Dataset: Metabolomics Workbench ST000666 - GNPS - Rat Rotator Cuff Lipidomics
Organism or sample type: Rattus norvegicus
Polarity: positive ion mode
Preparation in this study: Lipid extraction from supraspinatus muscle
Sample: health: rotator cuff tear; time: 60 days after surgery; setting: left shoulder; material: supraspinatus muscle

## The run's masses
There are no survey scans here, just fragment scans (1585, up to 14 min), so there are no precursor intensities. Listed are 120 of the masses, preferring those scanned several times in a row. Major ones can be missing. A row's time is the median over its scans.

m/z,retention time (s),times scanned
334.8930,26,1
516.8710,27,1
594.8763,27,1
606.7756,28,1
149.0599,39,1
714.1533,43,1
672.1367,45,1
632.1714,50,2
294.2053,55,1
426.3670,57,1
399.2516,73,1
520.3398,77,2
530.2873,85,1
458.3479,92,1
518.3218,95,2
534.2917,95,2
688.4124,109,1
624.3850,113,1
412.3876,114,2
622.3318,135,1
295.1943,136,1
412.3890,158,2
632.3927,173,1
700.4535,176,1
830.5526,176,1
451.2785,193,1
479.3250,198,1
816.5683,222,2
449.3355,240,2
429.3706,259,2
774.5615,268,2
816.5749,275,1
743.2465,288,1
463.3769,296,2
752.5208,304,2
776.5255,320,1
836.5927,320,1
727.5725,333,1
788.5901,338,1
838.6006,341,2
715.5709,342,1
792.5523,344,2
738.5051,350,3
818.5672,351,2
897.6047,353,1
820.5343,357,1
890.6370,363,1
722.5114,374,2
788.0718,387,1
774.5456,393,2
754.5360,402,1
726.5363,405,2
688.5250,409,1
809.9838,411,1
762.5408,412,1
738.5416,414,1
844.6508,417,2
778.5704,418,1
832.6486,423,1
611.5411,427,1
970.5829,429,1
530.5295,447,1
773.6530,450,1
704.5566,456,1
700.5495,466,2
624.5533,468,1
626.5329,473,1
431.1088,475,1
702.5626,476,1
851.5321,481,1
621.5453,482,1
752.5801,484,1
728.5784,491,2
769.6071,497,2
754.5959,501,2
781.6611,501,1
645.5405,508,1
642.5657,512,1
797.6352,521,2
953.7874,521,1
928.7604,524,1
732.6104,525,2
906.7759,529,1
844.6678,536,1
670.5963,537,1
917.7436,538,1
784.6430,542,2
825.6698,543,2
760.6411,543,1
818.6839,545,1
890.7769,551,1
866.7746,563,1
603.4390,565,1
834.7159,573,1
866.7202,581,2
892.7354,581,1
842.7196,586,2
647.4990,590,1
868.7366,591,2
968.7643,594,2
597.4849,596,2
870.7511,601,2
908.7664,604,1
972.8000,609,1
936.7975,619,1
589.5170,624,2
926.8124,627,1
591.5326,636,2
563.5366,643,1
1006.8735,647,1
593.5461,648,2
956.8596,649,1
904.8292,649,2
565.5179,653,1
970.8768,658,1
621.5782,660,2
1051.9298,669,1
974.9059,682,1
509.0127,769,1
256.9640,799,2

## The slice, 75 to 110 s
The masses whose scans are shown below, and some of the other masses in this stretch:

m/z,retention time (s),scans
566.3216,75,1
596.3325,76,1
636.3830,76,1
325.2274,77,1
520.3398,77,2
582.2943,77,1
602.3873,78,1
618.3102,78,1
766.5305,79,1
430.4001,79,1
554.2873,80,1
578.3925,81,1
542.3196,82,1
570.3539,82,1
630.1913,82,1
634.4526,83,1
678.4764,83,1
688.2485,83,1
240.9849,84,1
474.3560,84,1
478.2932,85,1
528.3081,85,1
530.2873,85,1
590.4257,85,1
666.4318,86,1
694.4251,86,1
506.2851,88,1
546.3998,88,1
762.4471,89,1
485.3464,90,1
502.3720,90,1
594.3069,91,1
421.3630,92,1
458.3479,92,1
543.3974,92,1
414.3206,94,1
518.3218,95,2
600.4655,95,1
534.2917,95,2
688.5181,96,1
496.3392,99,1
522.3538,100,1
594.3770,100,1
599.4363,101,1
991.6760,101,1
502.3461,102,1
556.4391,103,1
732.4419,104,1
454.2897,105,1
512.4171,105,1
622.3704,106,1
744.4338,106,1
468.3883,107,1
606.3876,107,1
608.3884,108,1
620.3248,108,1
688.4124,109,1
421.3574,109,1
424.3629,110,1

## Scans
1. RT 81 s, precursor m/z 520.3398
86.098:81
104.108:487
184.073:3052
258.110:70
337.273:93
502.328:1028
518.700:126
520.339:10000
LPC 18:2, C26H50NO7P, [M+H]+; lysophosphatidylcholine by its class-specific fragments. The chain is known only by its carbons and double bonds.
Peak assignments: 104.108 C5H14NO+; 184.073 C5H15NO4P+; 502.328 C26H49NO6P+ (loss of H2O); 520.339 C26H51NO7P+ (precursor)

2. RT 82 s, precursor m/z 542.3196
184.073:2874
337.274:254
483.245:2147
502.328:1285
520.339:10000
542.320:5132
Elutes with scan 1, and together they fit one molecule, C26H50NO7P, as [M+H]+ there and [M+Na]+ here. That would make the ion C26H50NNaO7P+.

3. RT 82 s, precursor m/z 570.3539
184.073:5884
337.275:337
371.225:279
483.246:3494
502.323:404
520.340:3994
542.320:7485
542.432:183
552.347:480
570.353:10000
Best ion formula, uncertain: C30H53NO7P+. A better scan would help confirm this.

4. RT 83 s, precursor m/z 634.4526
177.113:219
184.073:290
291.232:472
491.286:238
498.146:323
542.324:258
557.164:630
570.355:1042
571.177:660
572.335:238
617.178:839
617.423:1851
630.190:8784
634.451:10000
Ion formula C33H64NO10+; adduct and structure open. A better scan would help confirm this.

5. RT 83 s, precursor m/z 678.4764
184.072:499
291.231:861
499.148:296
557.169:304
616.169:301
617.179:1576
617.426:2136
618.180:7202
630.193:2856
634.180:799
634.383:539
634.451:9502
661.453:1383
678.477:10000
Best ion formula, uncertain: C35H68NO11+. A better scan would help confirm this. (p = 0.88).
Peak assignments: 291.231 C19H31O2+; 617.426 C33H61O10+ (loss of C2H7NO); 634.451 C33H64NO10+ (loss of C2H4O); 661.453 C35H65O11+ (loss of NH3); 678.477 C35H68NO11+ (precursor)

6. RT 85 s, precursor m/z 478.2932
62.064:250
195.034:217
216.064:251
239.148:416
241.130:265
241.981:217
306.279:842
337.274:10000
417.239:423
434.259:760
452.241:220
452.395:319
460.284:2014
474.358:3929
lysophosphatidylethanolamine; LPE 18:2; C23H44NO7P; [M+H]+.
Peak assignments: 306.279 C20H36NO+ (loss of C3H9O6P); 337.274 C21H37O3+ (loss of C2H8NO4P); 417.239 C21H38O6P+ (loss of C2H7NO); 460.284 C23H43NO6P+ (loss of H2O)

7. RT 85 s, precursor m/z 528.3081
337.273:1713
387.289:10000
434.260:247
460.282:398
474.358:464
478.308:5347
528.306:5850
LPE 22:5, C27H46NO7P, [M+H]+; lysophosphatidylethanolamine by its class-specific fragments. The chain is known only by its carbons and double bonds.
Peak assignments: 337.273 C21H37O3+ (loss of C6H10NO4P); 387.289 C25H39O3+ (loss of C2H8NO4P); 528.306 C27H47NO7P+ (precursor)

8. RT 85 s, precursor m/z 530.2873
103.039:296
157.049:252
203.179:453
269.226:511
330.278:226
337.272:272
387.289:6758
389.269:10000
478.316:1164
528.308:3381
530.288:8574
Best ion formula, uncertain: C26H45NO8P+. A better scan would help confirm this. (p = 0.88).
Peak assignments: 203.179 C15H23+; 269.226 C20H29+; 387.289 C25H39O3+ (loss of CH6NO5P); 389.269 C24H37O4+ (loss of C2H8NO4P); 530.288 C26H45NO8P+ (precursor)

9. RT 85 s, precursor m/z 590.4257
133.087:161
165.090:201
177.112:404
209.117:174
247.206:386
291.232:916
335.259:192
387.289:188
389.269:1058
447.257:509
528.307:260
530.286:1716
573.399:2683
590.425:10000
Likely formula C31H56O9 ([M+NH4]+, ion C31H60NO9+). A better scan would help confirm this. (p = 0.71).
Peak assignments: 165.090 C10H13O2+; 209.117 C12H17O3+; 247.206 C17H27O+; 291.232 C19H31O2+; 447.257 C22H39O9+ (loss of C9H21N); 573.399 C31H57O9+ (loss of NH3); 590.425 C31H60NO9+ (precursor)
Structure candidates for C31H56O9 [M+NH4]+, most likely first: CCCCCCCCCc1ccc(OCCOCCOCCOCCOCCOCCOCCOCCO)cc1 (28%); CCCCCCC(C)(C)c1ccc(OCCOCCOCCOCCOCCOCCOCCOCCO)cc1 (5%); CCCCC(CCCC)c1ccc(OCCOCCOCCOCCOCCOCCOCCOCCO)cc1 (3%); none of these (64%)

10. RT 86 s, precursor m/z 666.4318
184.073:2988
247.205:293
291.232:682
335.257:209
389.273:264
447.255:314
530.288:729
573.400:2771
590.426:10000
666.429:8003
Best ion formula, uncertain: C33H65NO10P+.

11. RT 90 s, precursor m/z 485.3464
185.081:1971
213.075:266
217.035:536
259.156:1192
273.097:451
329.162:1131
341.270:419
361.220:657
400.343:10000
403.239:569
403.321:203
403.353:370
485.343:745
Best ion formula, uncertain: C27H49O7+. This ion alone may not settle the call. Much of the strong signal is not assigned to this ion.

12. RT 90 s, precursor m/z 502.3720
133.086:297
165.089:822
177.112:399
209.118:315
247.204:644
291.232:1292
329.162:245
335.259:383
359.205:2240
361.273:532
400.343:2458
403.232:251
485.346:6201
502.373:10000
Ion formula C27H52NO7+; adduct and structure open. (p = 0.90). Likely class: Benzene and substituted derivatives.
Peak assignments: 209.118 C12H17O3+; 247.204 C17H27O+; 359.205 C18H31O7+ (loss of C9H21N); 400.343 C23H46NO4+ (loss of C4H6O3); 485.346 C27H49O7+ (loss of NH3); 502.373 C27H52NO7+ (precursor)

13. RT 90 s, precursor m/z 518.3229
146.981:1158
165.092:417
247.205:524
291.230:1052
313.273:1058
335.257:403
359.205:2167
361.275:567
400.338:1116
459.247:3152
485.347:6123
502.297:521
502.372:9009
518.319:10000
Ion formula C24H50NNaO7P+; adduct and structure open.

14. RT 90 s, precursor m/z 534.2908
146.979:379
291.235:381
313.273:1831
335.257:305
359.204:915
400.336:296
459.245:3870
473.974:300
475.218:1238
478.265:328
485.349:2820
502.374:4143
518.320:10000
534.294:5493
Best ion formula, uncertain: C24H50KNO7P+. A better scan would help confirm this. Much of the strong signal is not assigned to this ion.

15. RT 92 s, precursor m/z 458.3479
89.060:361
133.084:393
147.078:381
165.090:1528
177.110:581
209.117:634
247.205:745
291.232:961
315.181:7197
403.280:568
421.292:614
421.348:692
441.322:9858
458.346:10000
Likely formula C25H44O6 ([M+NH4]+, ion C25H48NO6+). (p = 0.97).
Peak assignments: 165.090 C10H13O2+; 209.117 C12H17O3+; 247.205 C17H27O+; 315.181 C16H27O6+ (loss of C9H21N); 441.322 C25H45O6+ (loss of NH3); 458.346 C25H48NO6+ (precursor)
Structure candidates for C25H44O6 [M+NH4]+, most likely first: CCCCCCC(C)(C)c1ccc(OCCOCCOCCOCCOCCO)cc1 (50%); CCCCCCCCCc1ccc(OCCOCCOCCOCCOCCO)cc1 (6%); CCC(C)CCC(CC)c1ccc(OCCOCCOCCOCCOCCO)cc1 (4%); CCCCCC(C)(CC)c1ccc(OCCOCCOCCOCCOCCO)cc1 (4%); none of these (36%)

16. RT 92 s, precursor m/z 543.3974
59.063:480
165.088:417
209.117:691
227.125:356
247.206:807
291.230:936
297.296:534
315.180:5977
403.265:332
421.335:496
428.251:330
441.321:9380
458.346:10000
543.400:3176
Best ion formula, uncertain: C29H55N2O7+. This ion alone may not settle the call. (p = 0.86).
Peak assignments: 209.117 C12H17O3+; 247.206 C17H27O+; 291.230 C19H31O2+; 315.180 C16H27O6+; 441.321 C25H45O6+ (loss of C4H10N2O); 458.346 C25H48NO6+ (loss of C4H7NO); 543.400 C29H55N2O7+ (precursor)

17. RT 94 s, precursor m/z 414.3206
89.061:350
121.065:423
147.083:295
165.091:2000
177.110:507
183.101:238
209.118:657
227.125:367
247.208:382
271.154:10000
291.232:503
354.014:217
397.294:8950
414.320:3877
Likely formula C23H40O5 ([M+NH4]+, ion C23H44NO5+). (p = 0.93).
Peak assignments: 121.065 C8H9O+; 165.091 C10H13O2+; 209.118 C12H17O3+; 271.154 C14H23O5+ (loss of C9H21N); 397.294 C23H41O5+ (loss of NH3); 414.320 C23H44NO5+ (precursor)

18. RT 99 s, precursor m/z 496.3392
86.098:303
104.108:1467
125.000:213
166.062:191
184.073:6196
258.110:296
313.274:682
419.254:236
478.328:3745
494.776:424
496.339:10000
Level 3: LPC 16:0 | C24H50NO7P | [M+H]+.
Peak assignments: 104.108 C5H14NO+; 184.073 C5H15NO4P+; 258.110 C8H21NO6P+; 313.274 C19H37O3+ (loss of C5H14NO4P); 478.328 C24H49NO6P+ (loss of H2O); 496.339 C24H51NO7P+ (precursor)

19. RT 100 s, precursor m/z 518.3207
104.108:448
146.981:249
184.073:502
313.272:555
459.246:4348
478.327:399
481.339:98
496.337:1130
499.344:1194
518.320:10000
Comes out with scan 18, and the two masses fit one molecule, C24H50NO7P, as [M+H]+ there and [M+Na]+ here. Probably LPC 16:0, C24H50NO7P, as [M+Na]+. (p = 0.75).
Peak assignments: 104.108 C5H14NO+; 146.981 C2H5NaO4P+; 313.272 C19H37O3+; 459.246 C21H41NaO7P+ (loss of C3H9N); 518.320 C24H50NNaO7P+ (precursor)

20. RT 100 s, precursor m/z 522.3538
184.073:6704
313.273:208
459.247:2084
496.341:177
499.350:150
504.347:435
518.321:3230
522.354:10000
Ion formula C26H53NO7P+; adduct and structure open. (p = 1.00).
Peak assignments: 184.073 C5H15NO4P+; 504.347 C26H51NO6P+ (loss of H2O); 522.354 C26H53NO7P+ (precursor)

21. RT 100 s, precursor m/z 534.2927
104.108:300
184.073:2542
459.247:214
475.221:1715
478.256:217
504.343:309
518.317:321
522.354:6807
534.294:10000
Comes out with scan 18, and together they fit one molecule, C24H50NO7P, as [M+H]+ there and [M+K]+ here. So this ion is probably C24H50KNO7P+.

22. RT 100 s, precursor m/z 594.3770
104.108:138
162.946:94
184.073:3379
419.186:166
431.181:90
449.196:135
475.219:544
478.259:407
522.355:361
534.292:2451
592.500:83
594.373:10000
A weak lead: PC 21:1;O, C29H56NO9P, [M+H]+. (p = 0.52).
Peak assignments: 104.108 C5H14NO+; 184.073 C5H15NO4P+; 478.259 C22H41NO8P+ (loss of C7H16O); 522.355 C26H53NO7P+ (loss of C3H4O2); 534.292 C26H47O9P+•; 594.373 C29H57NO9P+ (precursor)

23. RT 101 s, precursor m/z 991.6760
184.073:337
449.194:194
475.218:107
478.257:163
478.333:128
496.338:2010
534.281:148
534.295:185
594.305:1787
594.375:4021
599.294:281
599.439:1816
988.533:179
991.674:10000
Comes out with scan 18, and together they fit one molecule, C24H50NO7P, as [M+H]+ there and [2M+H]+ here. A weak lead: LPC 16:0, C24H50NO7P, [2M+H]+. This ion alone may not settle the call. (p = 0.57).
Peak assignments: 184.073 C5H15NO4P+; 594.375 C29H57NO9P+; 599.294 C23H53O13P2+; 991.674 C48H101N2O14P2+ (precursor)

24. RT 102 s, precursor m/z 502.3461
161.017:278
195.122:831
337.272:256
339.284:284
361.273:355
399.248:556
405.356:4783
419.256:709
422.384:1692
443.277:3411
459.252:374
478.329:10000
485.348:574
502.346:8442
Neutral losses: C3H9N to 443.277, HPO3 to 422.384.

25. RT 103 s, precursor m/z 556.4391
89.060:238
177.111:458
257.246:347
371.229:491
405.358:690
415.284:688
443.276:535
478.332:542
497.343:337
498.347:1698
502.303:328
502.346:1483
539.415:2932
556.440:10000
[M+NH4]+ of C28H58O9; a weak lead is Octaethylene glycol monododecyl ether, CCCCCCCCCCCCOCCOCCOCCOCCOCCOCCOCCOCCO or something close to it.

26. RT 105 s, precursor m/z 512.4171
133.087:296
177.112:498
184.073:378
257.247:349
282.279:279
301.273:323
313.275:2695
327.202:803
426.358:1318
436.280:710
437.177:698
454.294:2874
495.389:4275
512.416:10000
Ion formula C26H58NO8+; adduct and structure open.

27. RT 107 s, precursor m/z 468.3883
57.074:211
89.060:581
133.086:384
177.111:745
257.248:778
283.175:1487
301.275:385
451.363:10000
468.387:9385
[M+NH4]+ of C24H50O7; a weak lead is Hexaethylene glycol monododecyl ether, CCCCCCCCCCCCOCCOCCOCCOCCOCCOCCO or something close to it. (p = 0.52). Likely class: Organooxygen compounds.
Peak assignments: 257.248 C16H33O2+; 283.175 C12H27O7+ (loss of C12H27N); 451.363 C24H51O7+ (loss of NH3); 468.387 C24H54NO7+ (precursor)

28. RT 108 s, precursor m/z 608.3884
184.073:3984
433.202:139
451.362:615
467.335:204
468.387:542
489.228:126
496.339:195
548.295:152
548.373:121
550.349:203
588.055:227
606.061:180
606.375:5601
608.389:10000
Ion formula C30H59NO9P+; adduct and structure open.

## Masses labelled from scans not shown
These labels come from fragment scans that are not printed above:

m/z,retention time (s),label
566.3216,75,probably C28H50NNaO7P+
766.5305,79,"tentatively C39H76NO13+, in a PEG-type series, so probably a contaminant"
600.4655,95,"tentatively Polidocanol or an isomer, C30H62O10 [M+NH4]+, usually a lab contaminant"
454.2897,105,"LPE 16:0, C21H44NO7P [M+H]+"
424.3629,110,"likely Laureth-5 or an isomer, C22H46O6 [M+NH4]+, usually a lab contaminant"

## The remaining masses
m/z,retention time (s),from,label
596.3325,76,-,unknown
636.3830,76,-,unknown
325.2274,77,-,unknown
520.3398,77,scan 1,"LPC 18:2, C26H50NO7P [M+H]+"
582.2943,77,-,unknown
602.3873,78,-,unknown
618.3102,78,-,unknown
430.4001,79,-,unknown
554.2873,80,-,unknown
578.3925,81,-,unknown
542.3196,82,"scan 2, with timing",probably [M+Na]+ of the molecule that gives 520.3398 (LPC 18:2)
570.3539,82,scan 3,tentatively C30H53NO7P+
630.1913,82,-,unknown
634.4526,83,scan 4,"probably C33H64NO10+, in a PEG-type series, so probably a contaminant"
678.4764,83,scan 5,"tentatively C35H68NO11+, in a PEG-type series, so probably a contaminant"
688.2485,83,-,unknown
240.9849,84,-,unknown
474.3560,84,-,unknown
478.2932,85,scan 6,"LPE 18:2, C23H44NO7P [M+H]+"
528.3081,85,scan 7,"LPE 22:5, C27H46NO7P [M+H]+"
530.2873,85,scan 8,tentatively C26H45NO8P+
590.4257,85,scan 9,"probably C31H56O9 [M+NH4]+, in a PEG-type series, so probably a contaminant"
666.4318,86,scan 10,tentatively C33H65NO10P+
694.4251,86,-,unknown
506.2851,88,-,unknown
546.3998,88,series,"likely an ethoxylated polymer, one of a series with steps of C2H4O"
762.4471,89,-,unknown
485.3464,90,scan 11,tentatively C27H49O7+ (the spectrum may be mixed)
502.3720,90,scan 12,"C27H52NO7+, in a PEG-type series, so probably a contaminant"
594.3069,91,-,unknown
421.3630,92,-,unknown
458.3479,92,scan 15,"probably C25H44O6 [M+NH4]+, in a PEG-type series, so probably a contaminant"
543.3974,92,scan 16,tentatively C29H55N2O7+
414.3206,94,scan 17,"probably C23H40O5 [M+NH4]+, in a PEG-type series, so probably a contaminant"
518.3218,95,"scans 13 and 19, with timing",probably [M+Na]+ of the molecule that gives 496.3392 (LPC 16:0)
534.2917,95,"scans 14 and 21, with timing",probably [M+K]+ of the molecule that gives 496.3392 (LPC 16:0)
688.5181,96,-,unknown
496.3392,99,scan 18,"LPC 16:0, C24H50NO7P [M+H]+"
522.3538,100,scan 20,C26H53NO7P+
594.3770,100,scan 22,"tentatively PC 21:1;O, C29H56NO9P [M+H]+"
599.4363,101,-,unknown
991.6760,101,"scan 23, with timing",probably [2M+H]+ of the molecule that gives 496.3392 (LPC 16:0)
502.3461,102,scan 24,unknown
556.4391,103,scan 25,"tentatively Octaethylene glycol monododecyl ether or an isomer, C28H58O9 [M+NH4]+, usually a lab contaminant"
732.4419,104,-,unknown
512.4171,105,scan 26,probably C26H58NO8+
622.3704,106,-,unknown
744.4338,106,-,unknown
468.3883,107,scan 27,"tentatively Hexaethylene glycol monododecyl ether or an isomer, C24H50O7 [M+NH4]+, usually a lab contaminant"
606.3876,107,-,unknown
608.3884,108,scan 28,probably C30H59NO9P+
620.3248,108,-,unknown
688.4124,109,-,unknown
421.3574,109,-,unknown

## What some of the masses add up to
- At 77 s, 2 masses probably come from one molecule, LPC 18:2 (C26H50NO7P): 520.3398 [M+H]+ and 542.3196 [M+Na]+.
- At 99 s, 4 masses probably come from one molecule, LPC 16:0 (C24H50NO7P): 496.3392 [M+H]+, 518.3218 [M+Na]+, 534.2917 [M+K]+ and 991.6760 [2M+H]+.